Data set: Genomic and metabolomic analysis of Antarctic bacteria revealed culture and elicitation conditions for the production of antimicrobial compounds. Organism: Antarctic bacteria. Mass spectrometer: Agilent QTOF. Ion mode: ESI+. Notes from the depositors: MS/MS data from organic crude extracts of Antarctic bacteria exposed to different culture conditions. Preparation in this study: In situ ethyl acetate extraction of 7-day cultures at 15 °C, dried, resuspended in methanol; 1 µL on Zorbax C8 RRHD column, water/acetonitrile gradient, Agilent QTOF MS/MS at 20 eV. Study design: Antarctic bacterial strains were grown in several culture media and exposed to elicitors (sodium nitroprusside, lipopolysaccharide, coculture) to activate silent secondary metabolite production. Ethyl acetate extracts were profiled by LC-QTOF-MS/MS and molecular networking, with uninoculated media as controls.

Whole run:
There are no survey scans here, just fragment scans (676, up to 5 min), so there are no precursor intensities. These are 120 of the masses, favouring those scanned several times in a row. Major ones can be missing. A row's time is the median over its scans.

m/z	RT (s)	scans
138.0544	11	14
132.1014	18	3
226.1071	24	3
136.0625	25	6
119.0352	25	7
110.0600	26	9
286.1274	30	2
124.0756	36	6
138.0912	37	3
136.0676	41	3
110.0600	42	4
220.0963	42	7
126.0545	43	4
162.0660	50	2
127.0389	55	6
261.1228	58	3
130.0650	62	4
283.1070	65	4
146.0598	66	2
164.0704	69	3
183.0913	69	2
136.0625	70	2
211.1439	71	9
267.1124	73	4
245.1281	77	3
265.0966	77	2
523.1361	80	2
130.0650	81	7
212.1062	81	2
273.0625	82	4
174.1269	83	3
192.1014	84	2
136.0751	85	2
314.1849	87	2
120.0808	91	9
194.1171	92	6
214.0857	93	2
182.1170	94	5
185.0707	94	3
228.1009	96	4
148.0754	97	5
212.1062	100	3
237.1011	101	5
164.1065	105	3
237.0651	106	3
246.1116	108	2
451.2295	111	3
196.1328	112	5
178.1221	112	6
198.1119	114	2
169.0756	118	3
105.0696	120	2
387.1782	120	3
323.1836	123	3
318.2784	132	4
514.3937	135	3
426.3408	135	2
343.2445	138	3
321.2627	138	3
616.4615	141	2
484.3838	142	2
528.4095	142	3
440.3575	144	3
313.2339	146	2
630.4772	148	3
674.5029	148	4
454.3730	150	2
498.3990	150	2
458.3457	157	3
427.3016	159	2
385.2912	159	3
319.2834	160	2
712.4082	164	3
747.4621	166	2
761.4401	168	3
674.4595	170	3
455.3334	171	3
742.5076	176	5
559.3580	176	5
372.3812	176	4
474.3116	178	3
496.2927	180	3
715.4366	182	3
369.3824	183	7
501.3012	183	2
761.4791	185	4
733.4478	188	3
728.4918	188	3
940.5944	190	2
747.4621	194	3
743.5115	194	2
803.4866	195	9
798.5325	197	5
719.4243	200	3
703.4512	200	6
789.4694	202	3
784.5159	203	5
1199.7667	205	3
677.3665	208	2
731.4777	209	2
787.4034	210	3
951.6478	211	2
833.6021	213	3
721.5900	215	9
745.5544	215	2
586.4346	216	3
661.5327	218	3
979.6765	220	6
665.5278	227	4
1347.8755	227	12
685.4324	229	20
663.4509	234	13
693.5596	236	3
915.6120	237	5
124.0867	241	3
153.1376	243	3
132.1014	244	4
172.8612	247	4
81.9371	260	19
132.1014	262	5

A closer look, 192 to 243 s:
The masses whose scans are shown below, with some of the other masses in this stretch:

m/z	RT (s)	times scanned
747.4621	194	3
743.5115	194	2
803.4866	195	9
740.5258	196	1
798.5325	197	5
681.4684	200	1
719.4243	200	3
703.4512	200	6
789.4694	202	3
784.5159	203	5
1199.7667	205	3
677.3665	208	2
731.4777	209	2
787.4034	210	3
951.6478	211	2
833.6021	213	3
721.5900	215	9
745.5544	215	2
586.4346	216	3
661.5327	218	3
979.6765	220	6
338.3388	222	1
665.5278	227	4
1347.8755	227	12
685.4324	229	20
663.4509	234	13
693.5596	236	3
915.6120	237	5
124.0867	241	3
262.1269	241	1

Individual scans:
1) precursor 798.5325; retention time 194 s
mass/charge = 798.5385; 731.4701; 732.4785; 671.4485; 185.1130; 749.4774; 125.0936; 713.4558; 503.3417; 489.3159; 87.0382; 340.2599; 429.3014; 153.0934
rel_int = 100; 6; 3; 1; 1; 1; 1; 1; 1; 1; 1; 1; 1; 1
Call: [M+NH4]+ of C43H72O12; a weak lead is COC(=O)C(C)C1OC(CC2CC(OC)C(C)C3(O2)OC(C)(C2CCC(C)(C4OC(C5OC(O)(COC(C)=O)C(C)CC5C)CC4C)O2)CC3C)CCC1C or something close to it. This scan alone may not settle the call.
Peaks:
489.3159 C29H45O6+
671.4485 C40H63O8+
713.4558 C42H65O9+
731.4701 C42H67O10+
749.4774 C42H69O11+
798.5385 C43H76NO12+ precursor
Ranked candidates for C43H72O12 [M+NH4]+:
COC(=O)C(C)C1OC(CC2CC(OC)C(C)C3(O2)OC(C)(C2CCC(C)(C4OC(C5OC(O)(COC(C)=O)C(C)CC5C)CC4C)O2)CC3C)CCC1C, p=28%
other, p=72%

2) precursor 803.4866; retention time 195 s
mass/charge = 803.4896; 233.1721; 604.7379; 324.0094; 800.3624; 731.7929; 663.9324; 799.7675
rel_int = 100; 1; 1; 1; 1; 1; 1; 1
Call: Elutes with scan 1, and together they fit one molecule, C43H72O12, as [M+NH4]+ there and [M+Na]+ here. So this ion is probably C43H72NaO12+.

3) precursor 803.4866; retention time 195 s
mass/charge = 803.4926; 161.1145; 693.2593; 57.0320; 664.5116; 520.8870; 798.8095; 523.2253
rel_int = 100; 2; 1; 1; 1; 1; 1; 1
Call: Appears at about the same time as scan 1, and the two masses fit one molecule, C43H72O12, as [M+NH4]+ there and [M+Na]+ here. That would make the ion C43H72NaO12+.

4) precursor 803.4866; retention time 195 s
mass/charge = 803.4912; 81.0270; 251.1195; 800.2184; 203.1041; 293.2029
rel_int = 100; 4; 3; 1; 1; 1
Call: Comes out with scan 1, and together they fit one molecule, C43H72O12, as [M+NH4]+ there and [M+Na]+ here. So this ion is probably C43H72NaO12+.

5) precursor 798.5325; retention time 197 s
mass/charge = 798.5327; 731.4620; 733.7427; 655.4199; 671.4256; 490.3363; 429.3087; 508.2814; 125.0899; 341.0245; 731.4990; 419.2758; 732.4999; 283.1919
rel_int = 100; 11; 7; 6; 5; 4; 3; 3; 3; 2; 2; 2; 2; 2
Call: Best ion formula, uncertain: C43H76NO12+. This scan alone may not settle the call.

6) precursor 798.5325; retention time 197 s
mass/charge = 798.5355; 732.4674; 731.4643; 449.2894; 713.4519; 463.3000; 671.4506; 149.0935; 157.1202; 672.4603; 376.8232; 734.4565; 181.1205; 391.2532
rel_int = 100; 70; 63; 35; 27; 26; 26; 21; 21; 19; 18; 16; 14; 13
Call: Best ion formula, uncertain: C43H76NO12+. This scan alone may not settle the call.
Peaks:
157.1202 C9H17O2+
181.1205 C11H17O2+
449.2894 C26H41O6+
463.3000 C27H43O6+
671.4506 C40H63O8+
672.4603 C36H66NO10+ (loss of C7H10O2)
713.4519 C38H65O12+ (loss of C5H11N)
731.4643 C42H67O10+
732.4674 C41H66NO10+
798.5355 C43H76NO12+ precursor

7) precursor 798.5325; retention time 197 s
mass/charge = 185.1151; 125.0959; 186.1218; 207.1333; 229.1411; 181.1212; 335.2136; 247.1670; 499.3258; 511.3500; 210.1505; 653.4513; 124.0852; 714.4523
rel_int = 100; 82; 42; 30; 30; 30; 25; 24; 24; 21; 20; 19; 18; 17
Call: Composition C43H76NO12+; not identified further. This scan alone may not settle the call.
Peaks:
125.0959 C8H13O+
181.1212 C11H17O2+
185.1151 C10H17O3+
229.1411 C12H21O4+
247.1670 C16H23O2+
499.3258 C27H47O8+
653.4513 C33H65O12+ (loss of C10H11N)
714.4523 C41H64NO9+

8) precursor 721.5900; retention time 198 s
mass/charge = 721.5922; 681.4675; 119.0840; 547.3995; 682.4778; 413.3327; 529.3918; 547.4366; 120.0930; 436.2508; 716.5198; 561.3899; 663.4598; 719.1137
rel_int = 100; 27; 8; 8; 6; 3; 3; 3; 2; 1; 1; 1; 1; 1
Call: Best ion formula, uncertain: C51H77O2+. This scan alone may not settle the call.

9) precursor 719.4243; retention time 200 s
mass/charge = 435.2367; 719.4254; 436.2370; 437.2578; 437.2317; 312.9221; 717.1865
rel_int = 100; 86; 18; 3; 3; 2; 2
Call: Best ion formula, uncertain: C42H64KO7+. This ion alone may not settle the call.
Peaks:
435.2367 C24H35O7+
719.4254 C42H64KO7+ precursor

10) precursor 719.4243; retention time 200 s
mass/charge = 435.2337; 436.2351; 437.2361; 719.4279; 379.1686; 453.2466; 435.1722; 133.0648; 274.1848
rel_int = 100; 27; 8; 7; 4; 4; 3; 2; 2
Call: Best ion formula, uncertain: C35H69KO10P+. This ion alone may not settle the call.

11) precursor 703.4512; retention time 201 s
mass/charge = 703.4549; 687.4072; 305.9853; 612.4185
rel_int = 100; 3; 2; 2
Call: Best ion formula, uncertain: C42H64NaO7+. This scan alone may not settle the call.

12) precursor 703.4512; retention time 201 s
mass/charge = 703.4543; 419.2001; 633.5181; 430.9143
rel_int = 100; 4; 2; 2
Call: Ion C42H64NaO7+, likely [M+Na]+ of C42H64O7; structure open. This scan alone may not settle the call.
Peaks:
419.2001 C21H32NaO7+
703.4543 C42H64NaO7+ precursor
Ranked candidates for C42H64O7 [M+Na]+:
CCCCCCCCCCCCCCCCCC(=O)OCC(O)C1OC(c2ccc(C)c(C)c2)OC2COC(c3ccc(C)c(C)c3)OC21, p=35%
other, p=65%

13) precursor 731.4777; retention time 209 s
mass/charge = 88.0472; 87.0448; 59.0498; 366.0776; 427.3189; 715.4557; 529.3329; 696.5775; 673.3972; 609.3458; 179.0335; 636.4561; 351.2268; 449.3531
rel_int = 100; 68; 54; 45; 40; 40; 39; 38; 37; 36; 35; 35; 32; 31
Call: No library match. No formula scored well. Low-mass fragments fit 87.0448 C4H7O2+, 59.0498 C3H7O+.

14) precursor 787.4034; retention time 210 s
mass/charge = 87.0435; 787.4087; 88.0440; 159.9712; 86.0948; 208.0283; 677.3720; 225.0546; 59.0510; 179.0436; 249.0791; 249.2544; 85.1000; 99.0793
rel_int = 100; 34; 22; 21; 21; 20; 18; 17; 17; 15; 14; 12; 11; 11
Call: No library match. No formula scored well. Low-mass fragments fit 87.0435 C4H7O2+, 86.0948 C5H12N+, 85.1000 C6H13+. Commonly read as 86.0948 (leucine or isoleucine immonium), though other structures fit.

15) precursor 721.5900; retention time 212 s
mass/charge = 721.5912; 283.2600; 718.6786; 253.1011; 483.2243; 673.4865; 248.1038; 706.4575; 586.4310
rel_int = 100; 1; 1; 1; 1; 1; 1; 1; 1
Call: Best ion formula, uncertain: C51H77O2+. This scan alone may not settle the call.

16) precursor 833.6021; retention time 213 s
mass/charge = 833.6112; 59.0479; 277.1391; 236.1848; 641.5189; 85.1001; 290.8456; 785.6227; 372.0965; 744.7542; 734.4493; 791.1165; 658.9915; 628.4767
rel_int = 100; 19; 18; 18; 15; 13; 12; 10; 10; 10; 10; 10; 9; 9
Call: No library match. No formula scored well. Low-mass fragments fit 85.1001 C6H13+, 59.0479 C3H7O+.

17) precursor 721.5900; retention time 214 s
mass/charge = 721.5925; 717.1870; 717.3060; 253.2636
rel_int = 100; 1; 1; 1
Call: Best ion formula, uncertain: C51H77O2+. This scan alone may not settle the call.

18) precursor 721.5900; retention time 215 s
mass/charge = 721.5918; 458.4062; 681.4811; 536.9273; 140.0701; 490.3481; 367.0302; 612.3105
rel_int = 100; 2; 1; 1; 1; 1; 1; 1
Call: Best ion formula, uncertain: C51H77O2+. This scan alone may not settle the call.

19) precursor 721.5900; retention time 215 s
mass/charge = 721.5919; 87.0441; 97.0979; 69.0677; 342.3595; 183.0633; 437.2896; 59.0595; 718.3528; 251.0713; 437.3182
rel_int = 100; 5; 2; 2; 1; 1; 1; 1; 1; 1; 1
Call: Best ion formula, uncertain: C51H77O2+. This scan alone may not settle the call.

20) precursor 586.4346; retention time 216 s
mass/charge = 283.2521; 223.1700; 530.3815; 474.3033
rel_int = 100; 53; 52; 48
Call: Best ion formula, uncertain: C36H61NO3P+. This scan alone may not settle the call.

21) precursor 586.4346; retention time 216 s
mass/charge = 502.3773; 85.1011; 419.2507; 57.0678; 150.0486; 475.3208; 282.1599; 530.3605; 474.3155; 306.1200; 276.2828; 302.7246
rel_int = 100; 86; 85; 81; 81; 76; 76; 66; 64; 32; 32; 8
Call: Ion C36H61NO3P+, likely [M+H]+ of C36H60NO3P; structure open. This scan alone may not settle the call.
Peaks:
85.1011 C6H13+
474.3155 C28H45NO3P+ (loss of C8H16)
Ranked candidates for C36H60NO3P [M+H]+:
CCCCN(CCCC)P(=O)(Oc1ccc(C(C)(C)C)cc1C(C)(C)C)Oc1ccc(C(C)(C)C)cc1C(C)(C)C (in silico), p=9%
CC(C)(C)c1cc(C(C)(C)C)c(OP(N)(=O)Oc2c(C(C)(C)C)cc(C(C)(C)C)cc2C(C)(C)C)c(C(C)(C)C)c1 (in silico), p=3%
other, p=88%

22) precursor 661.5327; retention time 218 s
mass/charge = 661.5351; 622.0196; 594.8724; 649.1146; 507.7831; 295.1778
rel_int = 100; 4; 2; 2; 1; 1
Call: Best ion formula, uncertain: C39H74NaO6+. This scan alone may not settle the call.

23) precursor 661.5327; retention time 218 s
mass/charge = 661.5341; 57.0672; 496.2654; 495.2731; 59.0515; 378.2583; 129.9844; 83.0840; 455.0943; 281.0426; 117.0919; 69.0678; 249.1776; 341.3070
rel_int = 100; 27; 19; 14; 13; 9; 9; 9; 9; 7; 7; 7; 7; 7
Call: Best ion formula, uncertain: C39H74NaO6+. This scan alone may not settle the call.

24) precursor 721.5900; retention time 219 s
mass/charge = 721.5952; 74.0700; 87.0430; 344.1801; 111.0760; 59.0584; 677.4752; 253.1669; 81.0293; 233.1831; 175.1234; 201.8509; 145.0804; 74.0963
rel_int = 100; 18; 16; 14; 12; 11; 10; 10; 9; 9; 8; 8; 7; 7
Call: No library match. No formula scored well. Low-mass fragments fit 87.0430 C4H7O2+, 74.0963 C4H12N+, 74.0700 C2H8N3+.

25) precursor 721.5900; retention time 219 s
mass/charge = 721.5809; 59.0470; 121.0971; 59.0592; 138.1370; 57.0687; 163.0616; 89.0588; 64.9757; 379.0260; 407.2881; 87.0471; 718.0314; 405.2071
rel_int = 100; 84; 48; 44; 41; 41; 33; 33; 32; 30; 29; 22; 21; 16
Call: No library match. No formula scored well. Low-mass fragments fit 89.0588 C4H9O2+, 59.0592 C2H7N2+, 57.0687 C4H9+. Commonly read as 89.0588 (polyethylene glycol unit), though other structures fit.

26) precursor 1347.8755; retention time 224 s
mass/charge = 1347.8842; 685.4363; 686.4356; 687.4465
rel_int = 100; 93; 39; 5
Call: Composition C84H126NaO8P2+; not identified further. This ion alone may not settle the call. Much of the strong signal is not assigned to this ion.

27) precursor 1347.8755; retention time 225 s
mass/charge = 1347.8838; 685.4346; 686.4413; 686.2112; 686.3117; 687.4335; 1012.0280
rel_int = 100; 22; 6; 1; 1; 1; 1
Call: Composition C84H126NaO8P2+; not identified further. This ion alone may not settle the call.

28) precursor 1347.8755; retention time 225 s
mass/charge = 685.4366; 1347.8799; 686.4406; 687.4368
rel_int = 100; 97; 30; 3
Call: Composition C84H126NaO8P2+; not identified further. This ion alone may not settle the call. Much of the strong signal is not assigned to this ion.

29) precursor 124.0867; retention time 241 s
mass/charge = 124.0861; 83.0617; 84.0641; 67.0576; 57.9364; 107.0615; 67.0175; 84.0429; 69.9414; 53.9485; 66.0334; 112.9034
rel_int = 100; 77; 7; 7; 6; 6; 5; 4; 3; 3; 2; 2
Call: Composition C6H10N3+; not identified further.
Peaks:
83.0617 C4H7N2+ (loss of C2H3N)
107.0615 C6H7N2+ (loss of NH3)
124.0861 C6H10N3+ precursor

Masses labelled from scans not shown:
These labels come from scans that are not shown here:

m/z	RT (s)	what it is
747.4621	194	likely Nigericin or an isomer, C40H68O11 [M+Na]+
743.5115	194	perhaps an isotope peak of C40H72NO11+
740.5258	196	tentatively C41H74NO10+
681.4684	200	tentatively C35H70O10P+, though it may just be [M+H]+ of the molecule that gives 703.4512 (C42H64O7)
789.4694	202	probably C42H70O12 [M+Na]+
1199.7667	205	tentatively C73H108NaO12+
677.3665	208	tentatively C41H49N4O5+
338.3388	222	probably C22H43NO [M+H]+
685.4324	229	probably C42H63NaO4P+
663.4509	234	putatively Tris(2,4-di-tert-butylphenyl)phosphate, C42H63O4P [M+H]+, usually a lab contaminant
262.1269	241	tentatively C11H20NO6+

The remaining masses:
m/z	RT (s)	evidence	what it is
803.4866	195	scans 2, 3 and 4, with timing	probably [M+Na]+ of the molecule that gives 798.5325 (C43H72O12)
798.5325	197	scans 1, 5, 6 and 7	tentatively COC(=O)C(C)C1OC(CC2CC(OC)C(C)C3(O2)OC(C)(C2CCC(C)(C4OC(C5OC(O)(COC(C)=O)C(C)CC5C)CC4C)O2)CC3C)CCC1C or an isomer, C43H72O12 [M+NH4]+
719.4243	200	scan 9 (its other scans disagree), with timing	probably [M+K]+ of the molecule that gives 703.4512 (C42H64O7)
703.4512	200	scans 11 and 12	probably C42H64O7 [M+Na]+
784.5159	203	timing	probably [M+NH4]+ of the molecule that gives 789.4694 (C42H70O12)
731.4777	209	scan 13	no label
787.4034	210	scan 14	no label
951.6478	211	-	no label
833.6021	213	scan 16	no label
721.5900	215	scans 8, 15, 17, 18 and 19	tentatively C51H77O2+
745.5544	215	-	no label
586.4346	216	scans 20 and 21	probably C36H60NO3P [M+H]+
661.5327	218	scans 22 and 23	tentatively C39H74NaO6+
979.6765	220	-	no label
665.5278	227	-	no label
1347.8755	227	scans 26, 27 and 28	probably C84H126NaO8P2+ (the spectrum may be mixed)
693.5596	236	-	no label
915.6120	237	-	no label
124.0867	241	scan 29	C6H10N3+

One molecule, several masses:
- At 197 s, 2 masses probably come from one molecule, tentatively COC(=O)C(C)C1OC(CC2CC(OC)C(C)C3(O2)OC(C)(C2CCC(C)(C4OC(C5OC(O)(COC(C)=O)C(C)CC5C)CC4C)O2)CC3C)CCC1C or an isomer (C43H72O12): 798.5325 [M+NH4]+ and 803.4866 [M+Na]+.
- At 200 s, 2 masses probably come from one molecule, C42H64O7: 703.4512 [M+Na]+ and 719.4243 [M+K]+.
- At 202 s, 2 masses probably come from one molecule, C42H70O12: 789.4694 [M+Na]+ and 784.5159 [M+NH4]+.